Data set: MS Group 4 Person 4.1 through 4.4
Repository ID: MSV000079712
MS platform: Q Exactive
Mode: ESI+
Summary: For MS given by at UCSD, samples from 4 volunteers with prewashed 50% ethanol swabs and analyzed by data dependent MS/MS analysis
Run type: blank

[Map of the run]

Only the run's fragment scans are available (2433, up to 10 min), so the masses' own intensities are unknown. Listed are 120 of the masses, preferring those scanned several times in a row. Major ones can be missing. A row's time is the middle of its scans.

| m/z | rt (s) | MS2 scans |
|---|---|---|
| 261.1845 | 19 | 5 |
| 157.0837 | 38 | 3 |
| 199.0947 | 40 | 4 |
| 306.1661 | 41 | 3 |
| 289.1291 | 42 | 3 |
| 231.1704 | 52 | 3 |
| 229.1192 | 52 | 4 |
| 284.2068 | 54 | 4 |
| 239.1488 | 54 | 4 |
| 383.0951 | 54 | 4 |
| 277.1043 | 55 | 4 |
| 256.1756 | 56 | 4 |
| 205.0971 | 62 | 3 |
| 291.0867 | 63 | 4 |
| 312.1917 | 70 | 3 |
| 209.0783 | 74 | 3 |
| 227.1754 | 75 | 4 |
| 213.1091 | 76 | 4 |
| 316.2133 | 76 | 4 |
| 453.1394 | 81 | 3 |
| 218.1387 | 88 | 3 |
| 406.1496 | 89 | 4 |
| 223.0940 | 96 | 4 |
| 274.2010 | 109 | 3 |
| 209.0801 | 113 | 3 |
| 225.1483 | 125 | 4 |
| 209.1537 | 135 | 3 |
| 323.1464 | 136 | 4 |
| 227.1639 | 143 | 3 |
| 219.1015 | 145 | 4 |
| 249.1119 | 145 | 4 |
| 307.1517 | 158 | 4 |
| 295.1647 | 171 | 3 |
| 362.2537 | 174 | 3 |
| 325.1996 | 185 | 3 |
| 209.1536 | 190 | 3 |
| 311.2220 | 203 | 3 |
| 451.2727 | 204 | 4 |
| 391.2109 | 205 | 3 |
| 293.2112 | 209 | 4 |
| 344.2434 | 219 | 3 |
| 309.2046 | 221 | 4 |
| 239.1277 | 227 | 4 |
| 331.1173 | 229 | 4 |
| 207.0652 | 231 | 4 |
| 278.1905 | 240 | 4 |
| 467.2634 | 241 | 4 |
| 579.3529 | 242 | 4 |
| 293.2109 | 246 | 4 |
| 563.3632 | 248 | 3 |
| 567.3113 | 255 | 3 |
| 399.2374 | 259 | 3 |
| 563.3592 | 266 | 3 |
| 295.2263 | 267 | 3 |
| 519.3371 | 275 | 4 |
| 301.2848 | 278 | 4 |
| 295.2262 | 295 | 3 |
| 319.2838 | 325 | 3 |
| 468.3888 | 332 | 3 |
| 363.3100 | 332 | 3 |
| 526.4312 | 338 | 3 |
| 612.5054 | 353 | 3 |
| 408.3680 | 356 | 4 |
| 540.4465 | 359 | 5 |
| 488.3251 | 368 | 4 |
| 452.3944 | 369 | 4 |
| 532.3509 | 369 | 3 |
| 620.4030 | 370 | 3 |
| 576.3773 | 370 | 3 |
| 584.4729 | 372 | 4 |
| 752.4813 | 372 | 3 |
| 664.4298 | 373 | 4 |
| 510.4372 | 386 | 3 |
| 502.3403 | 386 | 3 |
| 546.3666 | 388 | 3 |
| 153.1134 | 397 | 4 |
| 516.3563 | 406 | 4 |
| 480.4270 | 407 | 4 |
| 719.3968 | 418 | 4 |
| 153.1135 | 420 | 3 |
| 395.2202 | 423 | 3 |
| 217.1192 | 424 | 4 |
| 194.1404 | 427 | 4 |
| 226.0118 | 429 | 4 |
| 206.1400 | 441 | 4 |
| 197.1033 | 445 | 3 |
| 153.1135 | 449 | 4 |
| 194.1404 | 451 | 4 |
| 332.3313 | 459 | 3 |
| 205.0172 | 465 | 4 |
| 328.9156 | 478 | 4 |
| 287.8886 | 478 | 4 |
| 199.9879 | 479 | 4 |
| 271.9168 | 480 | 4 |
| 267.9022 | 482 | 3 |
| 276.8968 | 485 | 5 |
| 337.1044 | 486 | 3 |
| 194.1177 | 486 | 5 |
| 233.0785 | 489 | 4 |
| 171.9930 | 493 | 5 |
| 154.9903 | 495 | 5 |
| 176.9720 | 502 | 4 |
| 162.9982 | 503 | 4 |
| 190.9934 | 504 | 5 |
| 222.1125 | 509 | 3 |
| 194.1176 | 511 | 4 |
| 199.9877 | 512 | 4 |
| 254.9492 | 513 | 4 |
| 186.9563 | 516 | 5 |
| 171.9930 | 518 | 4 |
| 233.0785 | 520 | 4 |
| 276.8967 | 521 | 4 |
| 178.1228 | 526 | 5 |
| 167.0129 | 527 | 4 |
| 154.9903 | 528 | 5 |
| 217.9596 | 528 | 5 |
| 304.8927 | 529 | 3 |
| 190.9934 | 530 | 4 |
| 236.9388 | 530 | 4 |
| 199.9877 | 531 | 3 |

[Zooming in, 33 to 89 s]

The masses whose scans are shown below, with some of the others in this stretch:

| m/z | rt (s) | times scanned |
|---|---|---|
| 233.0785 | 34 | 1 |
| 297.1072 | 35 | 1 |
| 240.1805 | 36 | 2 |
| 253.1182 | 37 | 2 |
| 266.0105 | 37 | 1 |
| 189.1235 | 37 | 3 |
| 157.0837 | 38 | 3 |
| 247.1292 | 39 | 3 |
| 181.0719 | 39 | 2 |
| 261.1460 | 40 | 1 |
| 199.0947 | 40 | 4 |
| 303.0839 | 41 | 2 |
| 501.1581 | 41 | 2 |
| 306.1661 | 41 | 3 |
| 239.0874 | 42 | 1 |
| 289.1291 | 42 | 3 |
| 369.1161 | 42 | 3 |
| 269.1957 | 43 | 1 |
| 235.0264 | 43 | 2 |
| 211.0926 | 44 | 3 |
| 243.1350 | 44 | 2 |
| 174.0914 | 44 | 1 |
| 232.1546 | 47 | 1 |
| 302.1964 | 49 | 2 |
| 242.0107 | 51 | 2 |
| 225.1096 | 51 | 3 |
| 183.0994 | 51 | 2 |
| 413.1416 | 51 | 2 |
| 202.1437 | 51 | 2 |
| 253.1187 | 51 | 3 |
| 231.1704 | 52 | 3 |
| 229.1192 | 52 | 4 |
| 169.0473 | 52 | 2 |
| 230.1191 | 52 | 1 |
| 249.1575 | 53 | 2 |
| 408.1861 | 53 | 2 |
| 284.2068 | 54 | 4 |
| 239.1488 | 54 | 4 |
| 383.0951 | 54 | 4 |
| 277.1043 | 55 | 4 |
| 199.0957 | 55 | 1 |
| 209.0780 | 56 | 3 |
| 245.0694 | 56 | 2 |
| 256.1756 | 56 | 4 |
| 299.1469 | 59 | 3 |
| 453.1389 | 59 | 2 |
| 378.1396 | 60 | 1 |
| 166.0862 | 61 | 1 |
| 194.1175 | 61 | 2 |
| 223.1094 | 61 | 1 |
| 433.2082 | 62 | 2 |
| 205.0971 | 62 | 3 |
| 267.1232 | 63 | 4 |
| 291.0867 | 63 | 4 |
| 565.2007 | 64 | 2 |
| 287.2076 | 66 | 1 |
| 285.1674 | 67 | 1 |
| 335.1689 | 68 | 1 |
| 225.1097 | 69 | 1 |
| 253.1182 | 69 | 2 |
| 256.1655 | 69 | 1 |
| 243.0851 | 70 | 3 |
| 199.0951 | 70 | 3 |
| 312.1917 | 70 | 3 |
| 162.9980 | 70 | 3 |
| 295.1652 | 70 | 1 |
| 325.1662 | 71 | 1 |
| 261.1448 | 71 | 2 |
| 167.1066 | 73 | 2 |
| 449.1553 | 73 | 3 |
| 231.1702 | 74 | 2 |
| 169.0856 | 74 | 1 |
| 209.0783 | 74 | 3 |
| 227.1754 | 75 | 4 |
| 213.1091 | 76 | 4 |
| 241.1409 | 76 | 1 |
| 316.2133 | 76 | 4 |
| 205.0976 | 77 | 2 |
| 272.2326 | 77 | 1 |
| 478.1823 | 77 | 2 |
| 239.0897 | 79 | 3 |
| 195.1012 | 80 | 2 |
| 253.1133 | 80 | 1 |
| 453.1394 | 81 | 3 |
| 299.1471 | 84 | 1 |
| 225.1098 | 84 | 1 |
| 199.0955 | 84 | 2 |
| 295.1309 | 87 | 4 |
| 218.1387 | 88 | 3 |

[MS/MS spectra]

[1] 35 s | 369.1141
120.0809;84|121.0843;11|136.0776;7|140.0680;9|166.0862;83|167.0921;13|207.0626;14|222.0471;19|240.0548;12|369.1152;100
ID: Mass differences fit C6H10O5 to 207.0626. By mass alone: 120.0809 C8H10N+.

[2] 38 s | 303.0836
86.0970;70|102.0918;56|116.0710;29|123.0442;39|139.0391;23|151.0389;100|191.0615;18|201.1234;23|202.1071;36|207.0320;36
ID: By mass alone: 139.0391 C7H7O3+, 123.0442 C7H7O2+, 116.0710 C5H10NO2+, 102.0918 C5H12NO+, 86.0970 C5H12N+.

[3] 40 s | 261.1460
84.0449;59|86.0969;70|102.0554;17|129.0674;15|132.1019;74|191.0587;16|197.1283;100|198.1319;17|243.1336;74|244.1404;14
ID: Tentatively Glu-Leu, CC(C)CC(NC(=O)C(N)CCC(=O)O)C(=O)O or a related isomer (C11H20N2O5, [M+H]+). Estimated probability 0.52. Class: Carboxylic acids and derivatives.
Possible structures for C11H20N2O5 [M+H]+ (probability): Glu-Leu, CC(C)CC(NC(=O)C(N)CCC(=O)O)C(=O)O (41%); other (59%)
Annotated peaks: m/z 84.0449 C4H6NO+ (C7H15NO4 lost); m/z 86.0969 C5H12N+ (C6H9NO5 lost); m/z 102.0554 C4H8NO2+ (C7H13NO3 lost); m/z 132.1019 C6H14NO2+ (C5H7NO3 lost); m/z 197.1283 C10H17N2O2+ (CH2O2 + H2O lost); m/z 243.1336 C11H19N2O4+ (H2O lost)

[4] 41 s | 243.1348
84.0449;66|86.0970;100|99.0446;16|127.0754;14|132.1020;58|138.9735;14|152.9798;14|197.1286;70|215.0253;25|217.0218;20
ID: Appears at about the same time as scan 3, and the two masses fit one molecule, C11H20N2O5, as [M+H]+ there and [M+H-H2O]+ here. So this ion is probably C11H19N2O4+.
Annotated peaks: m/z 84.0449 C4H6NO+ (C7H13NO3 lost); m/z 86.0970 C5H12N+ (C6H7NO4 lost); m/z 99.0446 C5H7O2+ (C6H12N2O2 lost); m/z 127.0754 C7H11O2+ (C4H8N2O2 lost); m/z 132.1020 C6H14NO2+ (C5H5NO2 lost); m/z 197.1286 C10H17N2O2+ (CH2O2 lost)

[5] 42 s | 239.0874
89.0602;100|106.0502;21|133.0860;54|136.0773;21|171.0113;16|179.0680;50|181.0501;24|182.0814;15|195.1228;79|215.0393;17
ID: By mass alone: 133.0860 C6H13O3+, 106.0502 C3H8NO3+.

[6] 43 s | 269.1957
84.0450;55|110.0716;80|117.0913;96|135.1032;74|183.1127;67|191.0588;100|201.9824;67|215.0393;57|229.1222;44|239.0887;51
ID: The ion at 135.1032 would be the monomer if this is a proton-bound dimer.

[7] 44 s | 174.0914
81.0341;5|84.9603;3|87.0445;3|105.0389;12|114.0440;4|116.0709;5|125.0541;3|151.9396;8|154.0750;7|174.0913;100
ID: Tentative composition C11H12NO+.

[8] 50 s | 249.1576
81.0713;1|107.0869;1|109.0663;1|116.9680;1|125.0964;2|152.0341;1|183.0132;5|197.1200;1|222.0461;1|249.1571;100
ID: Ion formula C12H22N2NaO2+; adduct and structure open. This ion alone may not settle the call.

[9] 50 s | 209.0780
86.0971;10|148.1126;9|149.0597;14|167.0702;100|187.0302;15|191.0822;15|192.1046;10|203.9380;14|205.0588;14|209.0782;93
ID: Ion C9H14NaO4+, likely [M+Na]+ of C9H14O4; structure open. This scan alone may not settle the call. Estimated probability 0.72.
Annotated peaks: m/z 149.0597 C9H9O2+; m/z 167.0702 C9H11O3+; m/z 209.0782 C9H14NaO4+ (precursor)

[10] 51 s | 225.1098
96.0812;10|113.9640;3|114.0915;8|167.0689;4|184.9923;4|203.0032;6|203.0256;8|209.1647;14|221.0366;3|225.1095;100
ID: By mass alone: 114.0915 C6H12NO+, 96.0812 C6H10N+.

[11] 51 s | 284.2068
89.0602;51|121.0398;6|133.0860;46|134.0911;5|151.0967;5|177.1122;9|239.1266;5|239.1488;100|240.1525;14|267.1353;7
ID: [M+NH4]+ of C12H26O6; best candidate, uncertain: 3,6,9,12,15-Pentaoxaheptadecan-1-ol, CCOCCOCCOCCOCCOCCO. Estimated probability 0.54. Class: Organooxygen compounds.
Possible structures for C12H26O6 [M+NH4]+ (probability): 3,6,9,12,15-Pentaoxaheptadecan-1-ol, CCOCCOCCOCCOCCOCCO (54%); other (46%)
Annotated peaks: m/z 89.0602 C4H9O2+; m/z 133.0860 C6H13O3+; m/z 151.0967 C6H15O4+ (C6H15NO2 lost); m/z 239.1488 C10H23O6+ (C2H7N lost)

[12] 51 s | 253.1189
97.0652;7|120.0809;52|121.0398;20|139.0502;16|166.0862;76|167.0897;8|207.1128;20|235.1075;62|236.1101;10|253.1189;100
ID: Ion C12H17N2O4+, likely [M+H]+ of C12H16N2O4; structure open. Estimated probability 0.76.
Annotated peaks: m/z 97.0652 C6H9O+ (C6H8N2O3 lost); m/z 120.0809 C8H10N+ (C4H7NO4 lost); m/z 121.0398 C6H5N2O+ (C6H12O3 lost); m/z 139.0502 C6H7N2O2+ (C6H10O2 lost); m/z 166.0862 C9H12NO2+ (C3H5NO2 lost); m/z 207.1128 C11H15N2O2+ (CH2O2 lost); m/z 235.1075 C12H15N2O3+ (H2O lost); m/z 253.1189 C12H17N2O4+ (precursor)

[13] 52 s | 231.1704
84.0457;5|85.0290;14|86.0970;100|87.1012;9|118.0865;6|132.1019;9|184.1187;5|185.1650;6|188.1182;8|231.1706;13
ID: Ion C11H23N2O3+, likely [M+H]+ of C11H22N2O3; structure open. Estimated probability 0.93. Class: Carboxylic acids and derivatives. This scan alone may not settle the call.
Annotated peaks: m/z 85.0290 C4H5O2+ (C7H18N2O lost); m/z 86.0970 C5H12N+ (C6H11NO3 lost); m/z 118.0865 C5H12NO2+ (C6H11NO lost); m/z 132.1019 C6H14NO2+ (C5H9NO lost); m/z 185.1650 C10H21N2O+ (CH2O2 lost); m/z 231.1706 C11H23N2O3+ (precursor)

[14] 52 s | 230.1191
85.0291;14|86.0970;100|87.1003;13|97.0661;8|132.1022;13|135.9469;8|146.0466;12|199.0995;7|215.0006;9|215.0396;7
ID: By mass alone: 85.0291 C4H5O2+.

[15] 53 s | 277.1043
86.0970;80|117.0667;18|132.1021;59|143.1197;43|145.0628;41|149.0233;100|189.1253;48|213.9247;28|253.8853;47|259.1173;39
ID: Mass differences fit C5H8O4 to 145.0628. By mass alone: 132.1021 C6H14NO2+, 86.0970 C5H12N+.

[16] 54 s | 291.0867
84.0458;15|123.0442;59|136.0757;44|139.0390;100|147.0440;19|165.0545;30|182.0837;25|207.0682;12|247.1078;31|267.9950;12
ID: [M+H]+ of C15H14O6; best candidate, uncertain: epicatechin, Oc1cc(O)c2c(c1)OC(c1ccc(O)c(O)c1)C(O)C2. Estimated probability 0.59.
Possible structures for C15H14O6 [M+H]+ (probability): epicatechin, Oc1cc(O)c2c(c1)OC(c1ccc(O)c(O)c1)C(O)C2 (59%); Oc1cc(O)c(CC2OC2c2ccc(O)c(O)c2)c(O)c1 (3%); 2-(2,3-dihydroxyphenyl)-3,4-dihydro-2H-chromene-3,5,7-triol, Oc1cc(O)c2c(c1)OC(c1cccc(O)c1O)C(O)C2 (3%); other (35%)
Annotated peaks: m/z 123.0442 C7H7O2+ (C8H8O4 lost); m/z 139.0390 C7H7O3+ (C8H8O3 lost); m/z 147.0440 C9H7O2+ (C6H8O4 lost); m/z 165.0545 C9H9O3+ (C6H6O3 lost)

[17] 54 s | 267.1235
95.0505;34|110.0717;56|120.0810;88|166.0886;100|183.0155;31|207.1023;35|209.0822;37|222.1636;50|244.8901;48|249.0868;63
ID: Mass differences fit C2H4O2 to 207.1023. By mass alone: 120.0810 C8H10N+.

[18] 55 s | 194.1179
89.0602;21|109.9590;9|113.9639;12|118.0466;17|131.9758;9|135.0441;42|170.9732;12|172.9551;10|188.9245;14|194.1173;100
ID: Ion C11H16NO2+, likely [M+H]+ of C11H15NO2; structure open.

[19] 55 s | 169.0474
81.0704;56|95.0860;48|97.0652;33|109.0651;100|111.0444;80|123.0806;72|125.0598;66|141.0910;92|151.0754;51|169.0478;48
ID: Tentative composition C6H10NaO4+. This scan alone may not settle the call. Much of the strong signal is not assigned to this ion.

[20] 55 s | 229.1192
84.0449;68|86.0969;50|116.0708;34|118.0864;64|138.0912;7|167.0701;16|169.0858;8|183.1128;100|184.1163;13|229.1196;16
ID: Ion C10H17N2O4+, likely [M+H]+ of C10H16N2O4; structure open. This scan alone may not settle the call. Estimated probability 0.70.
Annotated peaks: m/z 84.0449 C4H6NO+ (C6H11NO3 lost); m/z 86.0969 C5H12N+ (C5H5NO4 lost); m/z 116.0708 C5H10NO2+ (C5H7NO2 lost); m/z 118.0864 C5H12NO2+ (C5H5NO2 lost); m/z 138.0912 C8H12NO+ (C2H5NO3 lost); m/z 167.0701 C9H11O3+ (CH6N2O lost); m/z 169.0858 C9H13O3+ (CH4N2O lost); m/z 183.1128 C9H15N2O2+ (CH2O2 lost); m/z 229.1196 C10H17N2O4+ (precursor)

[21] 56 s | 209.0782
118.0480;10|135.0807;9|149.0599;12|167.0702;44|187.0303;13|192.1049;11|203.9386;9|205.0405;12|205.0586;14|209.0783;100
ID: Tentative composition C9H14NaO4+. This scan alone may not settle the call.

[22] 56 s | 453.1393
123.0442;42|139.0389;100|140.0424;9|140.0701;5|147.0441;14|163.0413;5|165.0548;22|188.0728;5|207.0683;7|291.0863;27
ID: Tentatively Catechin 7-O-glucopyranoside, OCC1OC(Oc2cc(O)c3c(c2)OC(c2ccc(O)c(O)c2)C(O)C3)C(O)C(O)C1O or a related isomer (C21H24O11, [M+H]+). Estimated probability 0.50. Class: Flavonoids.
Annotated peaks: m/z 123.0442 C7H7O2+; m/z 139.0389 C7H7O3+; m/z 147.0441 C9H7O2+; m/z 165.0548 C9H9O3+; m/z 291.0863 C15H15O6+ (C6H10O5 lost)

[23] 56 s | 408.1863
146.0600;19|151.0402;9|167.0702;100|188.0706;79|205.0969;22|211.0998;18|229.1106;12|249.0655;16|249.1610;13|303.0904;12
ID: Ion formula C17H30NO10+; adduct and structure open. This scan alone may not settle the call. Estimated probability 0.98.
Annotated peaks: m/z 167.0702 C9H11O3+; m/z 188.0706 C11H10NO2+; m/z 211.0998 C14H13NO+•; m/z 229.1106 C14H15NO2+•

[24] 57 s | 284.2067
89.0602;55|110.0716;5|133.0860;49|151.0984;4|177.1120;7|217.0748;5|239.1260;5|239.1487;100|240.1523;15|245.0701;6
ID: Ion C12H30NO6+, likely [M+NH4]+ of C12H26O6; structure open. This scan alone may not settle the call. Estimated probability 0.71.
Annotated peaks: m/z 89.0602 C4H9O2+; m/z 133.0860 C6H13O3+; m/z 239.1487 C10H23O6+ (C2H7N lost)

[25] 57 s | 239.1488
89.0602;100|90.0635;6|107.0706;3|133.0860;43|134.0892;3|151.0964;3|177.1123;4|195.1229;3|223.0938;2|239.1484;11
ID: [M+H]+ of C10H22O6, probably pentaethylene glycol, OCCOCCOCCOCCOCCO. Estimated probability 0.79. Class: Organooxygen compounds.
Possible structures for C10H22O6 [M+H]+ (probability): pentaethylene glycol, OCCOCCOCCOCCOCCO (79%); other (21%)
Annotated peaks: m/z 89.0602 C4H9O2+ from *CCOCCO; m/z 133.0860 C6H13O3+ from *CCOCCOCCO; m/z 177.1123 C8H17O4+ from *CCOCCOCCOCCO; m/z 239.1484 C10H23O6+ (precursor)

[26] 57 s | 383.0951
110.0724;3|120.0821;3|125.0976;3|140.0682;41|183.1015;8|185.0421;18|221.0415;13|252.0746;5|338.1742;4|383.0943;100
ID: Ion formula C15H20NaO10+; adduct and structure open.

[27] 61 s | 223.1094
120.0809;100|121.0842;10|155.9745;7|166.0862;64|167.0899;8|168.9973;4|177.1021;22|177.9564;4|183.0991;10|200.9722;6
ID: Tentatively Glycyl-phenylalanine, NCC(=O)NC(Cc1ccccc1)C(=O)O or a related isomer (C11H14N2O3, [M+H]+). Estimated probability 0.52.
Possible structures for C11H14N2O3 [M+H]+ (probability): Glycyl-phenylalanine, NCC(=O)NC(Cc1ccccc1)C(=O)O (11%); other (89%)
Annotated peaks: m/z 120.0809 C8H10N+ (C3H5NO3 lost); m/z 166.0862 C9H12NO2+ (C2H3NO lost); m/z 177.1021 C10H13N2O+ (CH2O2 lost)

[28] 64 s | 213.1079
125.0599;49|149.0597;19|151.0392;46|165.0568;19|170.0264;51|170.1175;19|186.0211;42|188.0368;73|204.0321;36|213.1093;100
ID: Unassigned.

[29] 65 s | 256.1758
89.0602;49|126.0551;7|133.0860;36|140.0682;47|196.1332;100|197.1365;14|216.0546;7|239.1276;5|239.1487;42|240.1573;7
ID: Appears at about the same time as scan 25, and the two masses fit one molecule, C10H22O6, as [M+H]+ there and [M+NH4]+ here. The ion is then C10H26NO6+.

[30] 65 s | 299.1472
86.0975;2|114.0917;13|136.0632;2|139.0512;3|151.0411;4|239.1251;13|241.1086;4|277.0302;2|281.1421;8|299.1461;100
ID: By mass alone: 114.0917 C6H12NO+.

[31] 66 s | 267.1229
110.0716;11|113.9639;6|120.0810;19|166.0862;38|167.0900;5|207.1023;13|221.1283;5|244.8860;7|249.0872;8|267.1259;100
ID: Mass differences fit C2H4O2 to 207.1023. By mass alone: 120.0810 C8H10N+.

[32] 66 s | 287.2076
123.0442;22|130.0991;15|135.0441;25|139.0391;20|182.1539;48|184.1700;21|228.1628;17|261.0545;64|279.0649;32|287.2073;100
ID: No confident match or formula.

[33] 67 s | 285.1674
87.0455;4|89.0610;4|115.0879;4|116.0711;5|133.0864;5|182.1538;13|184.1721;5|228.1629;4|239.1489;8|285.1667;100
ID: By mass alone: 133.0864 C6H13O3+.

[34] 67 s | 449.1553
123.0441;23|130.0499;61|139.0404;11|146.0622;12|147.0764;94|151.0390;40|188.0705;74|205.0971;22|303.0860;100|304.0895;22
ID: Ion C21H25N2O9+, likely [M+H]+ of C21H24N2O9; structure open. Estimated probability 0.85.
Possible structures for C21H24N2O9 [M+H]+ (probability): NC(=O)CCC(NCc1c(O)cc(O)c2c1OC(c1ccc(O)c(O)c1)C(O)C2)C(=O)O (in silico) (15%); other (85%)
Annotated peaks: m/z 123.0441 C7H7O2+; m/z 130.0499 C5H8NO3+; m/z 147.0764 C5H11N2O3+; m/z 151.0390 C8H7O3+; m/z 188.0705 C11H10NO2+; m/z 205.0971 C11H13N2O2+; m/z 303.0860 C16H15O6+ (C5H10N2O3 lost)

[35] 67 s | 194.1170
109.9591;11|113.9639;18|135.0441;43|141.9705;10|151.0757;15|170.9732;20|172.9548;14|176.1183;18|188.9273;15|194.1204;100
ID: Mass differences fit C3H9N to 135.0441.

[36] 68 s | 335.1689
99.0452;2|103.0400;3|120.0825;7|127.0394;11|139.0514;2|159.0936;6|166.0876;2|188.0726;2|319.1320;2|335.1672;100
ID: By mass alone: 127.0394 C6H7O3+.

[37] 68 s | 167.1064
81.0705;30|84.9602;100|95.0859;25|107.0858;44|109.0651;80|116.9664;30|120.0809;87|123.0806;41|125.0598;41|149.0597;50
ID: Mass differences fit C3H6 to 125.0598, C2H4O2 to 107.0858. By mass alone: 125.0598 C7H9O2+, 123.0806 C8H11O+, 120.0809 C8H10N+, 109.0651 C7H9O+, 107.0858 C8H11+, 95.0859 C7H11+, 81.0705 C6H9+.

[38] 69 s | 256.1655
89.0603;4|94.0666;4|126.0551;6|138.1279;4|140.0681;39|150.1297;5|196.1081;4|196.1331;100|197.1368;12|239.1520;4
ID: Tentative composition C12H22N3O3+. This spectrum alone may not be enough to confirm it. Estimated probability 0.62.
Annotated peaks: m/z 126.0551 C6H8NO2+ (C6H14N2O lost); m/z 138.1279 C9H16N+ (C3H6N2O3 lost); m/z 196.1331 C11H18NO2+ (CH4N2O lost)

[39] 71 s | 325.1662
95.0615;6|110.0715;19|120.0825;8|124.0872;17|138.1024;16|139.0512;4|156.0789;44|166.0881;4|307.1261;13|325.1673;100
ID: By mass alone: 138.1024 C7H12N3+, 124.0872 C6H10N3+.

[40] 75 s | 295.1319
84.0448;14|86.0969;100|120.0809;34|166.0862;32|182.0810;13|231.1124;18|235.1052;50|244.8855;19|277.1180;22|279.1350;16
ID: By mass alone: 120.0809 C8H10N+, 86.0969 C5H12N+, 84.0448 C4H6NO+.

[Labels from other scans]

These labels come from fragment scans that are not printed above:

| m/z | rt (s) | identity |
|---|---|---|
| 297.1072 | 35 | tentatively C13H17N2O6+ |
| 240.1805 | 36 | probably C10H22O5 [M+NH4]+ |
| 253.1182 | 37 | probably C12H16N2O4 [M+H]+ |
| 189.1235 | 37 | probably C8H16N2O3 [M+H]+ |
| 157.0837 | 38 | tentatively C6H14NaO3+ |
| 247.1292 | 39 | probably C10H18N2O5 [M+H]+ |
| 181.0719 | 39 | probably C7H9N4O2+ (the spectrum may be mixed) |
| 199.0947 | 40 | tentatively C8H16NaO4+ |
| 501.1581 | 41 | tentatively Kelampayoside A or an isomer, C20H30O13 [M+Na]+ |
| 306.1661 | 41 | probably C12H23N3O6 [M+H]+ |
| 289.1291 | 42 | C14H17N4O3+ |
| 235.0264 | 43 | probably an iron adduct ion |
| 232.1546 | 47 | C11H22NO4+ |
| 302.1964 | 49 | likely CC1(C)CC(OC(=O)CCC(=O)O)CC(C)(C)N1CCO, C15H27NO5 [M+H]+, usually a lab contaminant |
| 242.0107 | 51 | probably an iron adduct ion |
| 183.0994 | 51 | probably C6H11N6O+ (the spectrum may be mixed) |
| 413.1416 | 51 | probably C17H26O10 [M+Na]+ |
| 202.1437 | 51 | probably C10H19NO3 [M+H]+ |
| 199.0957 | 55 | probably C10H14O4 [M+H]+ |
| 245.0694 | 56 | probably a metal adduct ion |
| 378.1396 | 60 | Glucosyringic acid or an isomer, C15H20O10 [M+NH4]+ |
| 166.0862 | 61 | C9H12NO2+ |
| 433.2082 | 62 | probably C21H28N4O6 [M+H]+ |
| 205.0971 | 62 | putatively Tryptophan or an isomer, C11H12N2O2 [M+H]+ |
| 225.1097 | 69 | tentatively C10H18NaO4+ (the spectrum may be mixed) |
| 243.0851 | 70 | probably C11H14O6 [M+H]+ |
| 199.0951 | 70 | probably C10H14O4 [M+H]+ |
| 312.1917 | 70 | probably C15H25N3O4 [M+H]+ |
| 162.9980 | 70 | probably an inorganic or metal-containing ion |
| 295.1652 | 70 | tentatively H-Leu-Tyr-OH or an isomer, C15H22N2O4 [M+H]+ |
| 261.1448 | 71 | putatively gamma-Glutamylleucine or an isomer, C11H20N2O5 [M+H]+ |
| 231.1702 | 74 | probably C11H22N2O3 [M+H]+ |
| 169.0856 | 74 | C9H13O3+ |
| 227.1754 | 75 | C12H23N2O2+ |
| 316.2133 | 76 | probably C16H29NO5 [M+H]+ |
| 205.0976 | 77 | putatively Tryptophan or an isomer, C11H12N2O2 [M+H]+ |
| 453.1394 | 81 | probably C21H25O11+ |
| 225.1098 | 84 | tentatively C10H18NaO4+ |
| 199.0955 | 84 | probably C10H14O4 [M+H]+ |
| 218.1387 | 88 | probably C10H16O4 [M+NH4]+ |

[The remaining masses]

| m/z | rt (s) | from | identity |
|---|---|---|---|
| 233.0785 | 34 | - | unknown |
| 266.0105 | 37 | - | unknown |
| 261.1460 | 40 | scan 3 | tentatively Glu-Leu or an isomer, C11H20N2O5 [M+H]+ |
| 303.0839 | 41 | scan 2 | unknown |
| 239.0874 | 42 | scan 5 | unknown |
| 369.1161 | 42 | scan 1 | unknown |
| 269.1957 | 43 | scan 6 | unknown |
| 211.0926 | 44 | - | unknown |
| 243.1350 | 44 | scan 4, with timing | probably [M+H-H2O]+ of the molecule that gives 261.1460 (tentatively Glu-Leu or an isomer) |
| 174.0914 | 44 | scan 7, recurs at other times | tentatively C11H12NO+ (perhaps background, or a peak's tail) |
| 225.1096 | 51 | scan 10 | unknown |
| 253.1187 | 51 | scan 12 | probably C12H16N2O4 [M+H]+ |
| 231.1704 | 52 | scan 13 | probably C11H22N2O3 [M+H]+ |
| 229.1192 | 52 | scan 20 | probably C10H16N2O4 [M+H]+ |
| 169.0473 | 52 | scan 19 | tentatively C6H10NaO4+ (the spectrum may be mixed) |
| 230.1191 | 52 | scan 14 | unknown |
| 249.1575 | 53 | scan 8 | probably C12H22N2NaO2+ |
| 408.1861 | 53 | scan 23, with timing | probably [M+NH4]+ of the molecule that gives 413.1416 (C17H26O10) |
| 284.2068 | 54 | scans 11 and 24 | tentatively 3,6,9,12,15-Pentaoxaheptadecan-1-ol, C12H26O6 [M+NH4]+, usually a lab contaminant |
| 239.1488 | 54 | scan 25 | likely pentaethylene glycol, C10H22O6 [M+H]+, usually a lab contaminant |
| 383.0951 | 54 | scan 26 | probably C15H20NaO10+ |
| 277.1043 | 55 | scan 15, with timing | probably [M+K]+ of the molecule that gives 239.1488 (likely pentaethylene glycol), usually a lab contaminant |
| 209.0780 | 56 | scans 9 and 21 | probably C9H14O4 [M+Na]+ |
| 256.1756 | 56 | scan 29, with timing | probably [M+NH4]+ of the molecule that gives 239.1488 (likely pentaethylene glycol), usually a lab contaminant |
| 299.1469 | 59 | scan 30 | unknown |
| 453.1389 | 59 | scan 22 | tentatively Catechin 7-O-glucopyranoside or an isomer, C21H24O11 [M+H]+ |
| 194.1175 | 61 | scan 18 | probably C11H15NO2 [M+H]+ |
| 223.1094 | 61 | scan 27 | tentatively Glycyl-phenylalanine or an isomer, C11H14N2O3 [M+H]+ |
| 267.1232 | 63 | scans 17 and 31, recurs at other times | unknown (perhaps background, or a peak's tail) |
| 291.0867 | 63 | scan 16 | tentatively epicatechin, C15H14O6 [M+H]+ |
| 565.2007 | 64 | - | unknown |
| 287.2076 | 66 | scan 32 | unknown |
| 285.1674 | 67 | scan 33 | unknown |
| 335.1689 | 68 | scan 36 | unknown |
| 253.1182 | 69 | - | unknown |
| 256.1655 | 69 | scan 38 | tentatively C12H22N3O3+ |
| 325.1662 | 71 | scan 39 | unknown |
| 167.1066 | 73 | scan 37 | unknown |
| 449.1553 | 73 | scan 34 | probably C21H24N2O9 [M+H]+ |
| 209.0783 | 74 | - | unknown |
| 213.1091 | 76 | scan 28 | unknown |
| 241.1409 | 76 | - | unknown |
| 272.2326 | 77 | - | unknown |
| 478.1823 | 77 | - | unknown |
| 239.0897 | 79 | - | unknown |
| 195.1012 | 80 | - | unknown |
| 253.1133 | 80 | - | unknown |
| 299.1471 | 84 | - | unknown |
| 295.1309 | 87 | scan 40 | unknown |

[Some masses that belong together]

- At 40 s, 2 masses probably come from one molecule, tentatively Glu-Leu or an isomer (C11H20N2O5): 261.1460 [M+H]+ and 243.1350 [M+H-H2O]+.
- At 51 s, 2 masses probably come from one molecule, C17H26O10: 413.1416 [M+Na]+ and 408.1861 [M+NH4]+.
- At 54 s, 3 masses probably come from one molecule, likely pentaethylene glycol (C10H22O6), usually a lab contaminant: 239.1488 [M+H]+, 256.1756 [M+NH4]+ and 277.1043 [M+K]+.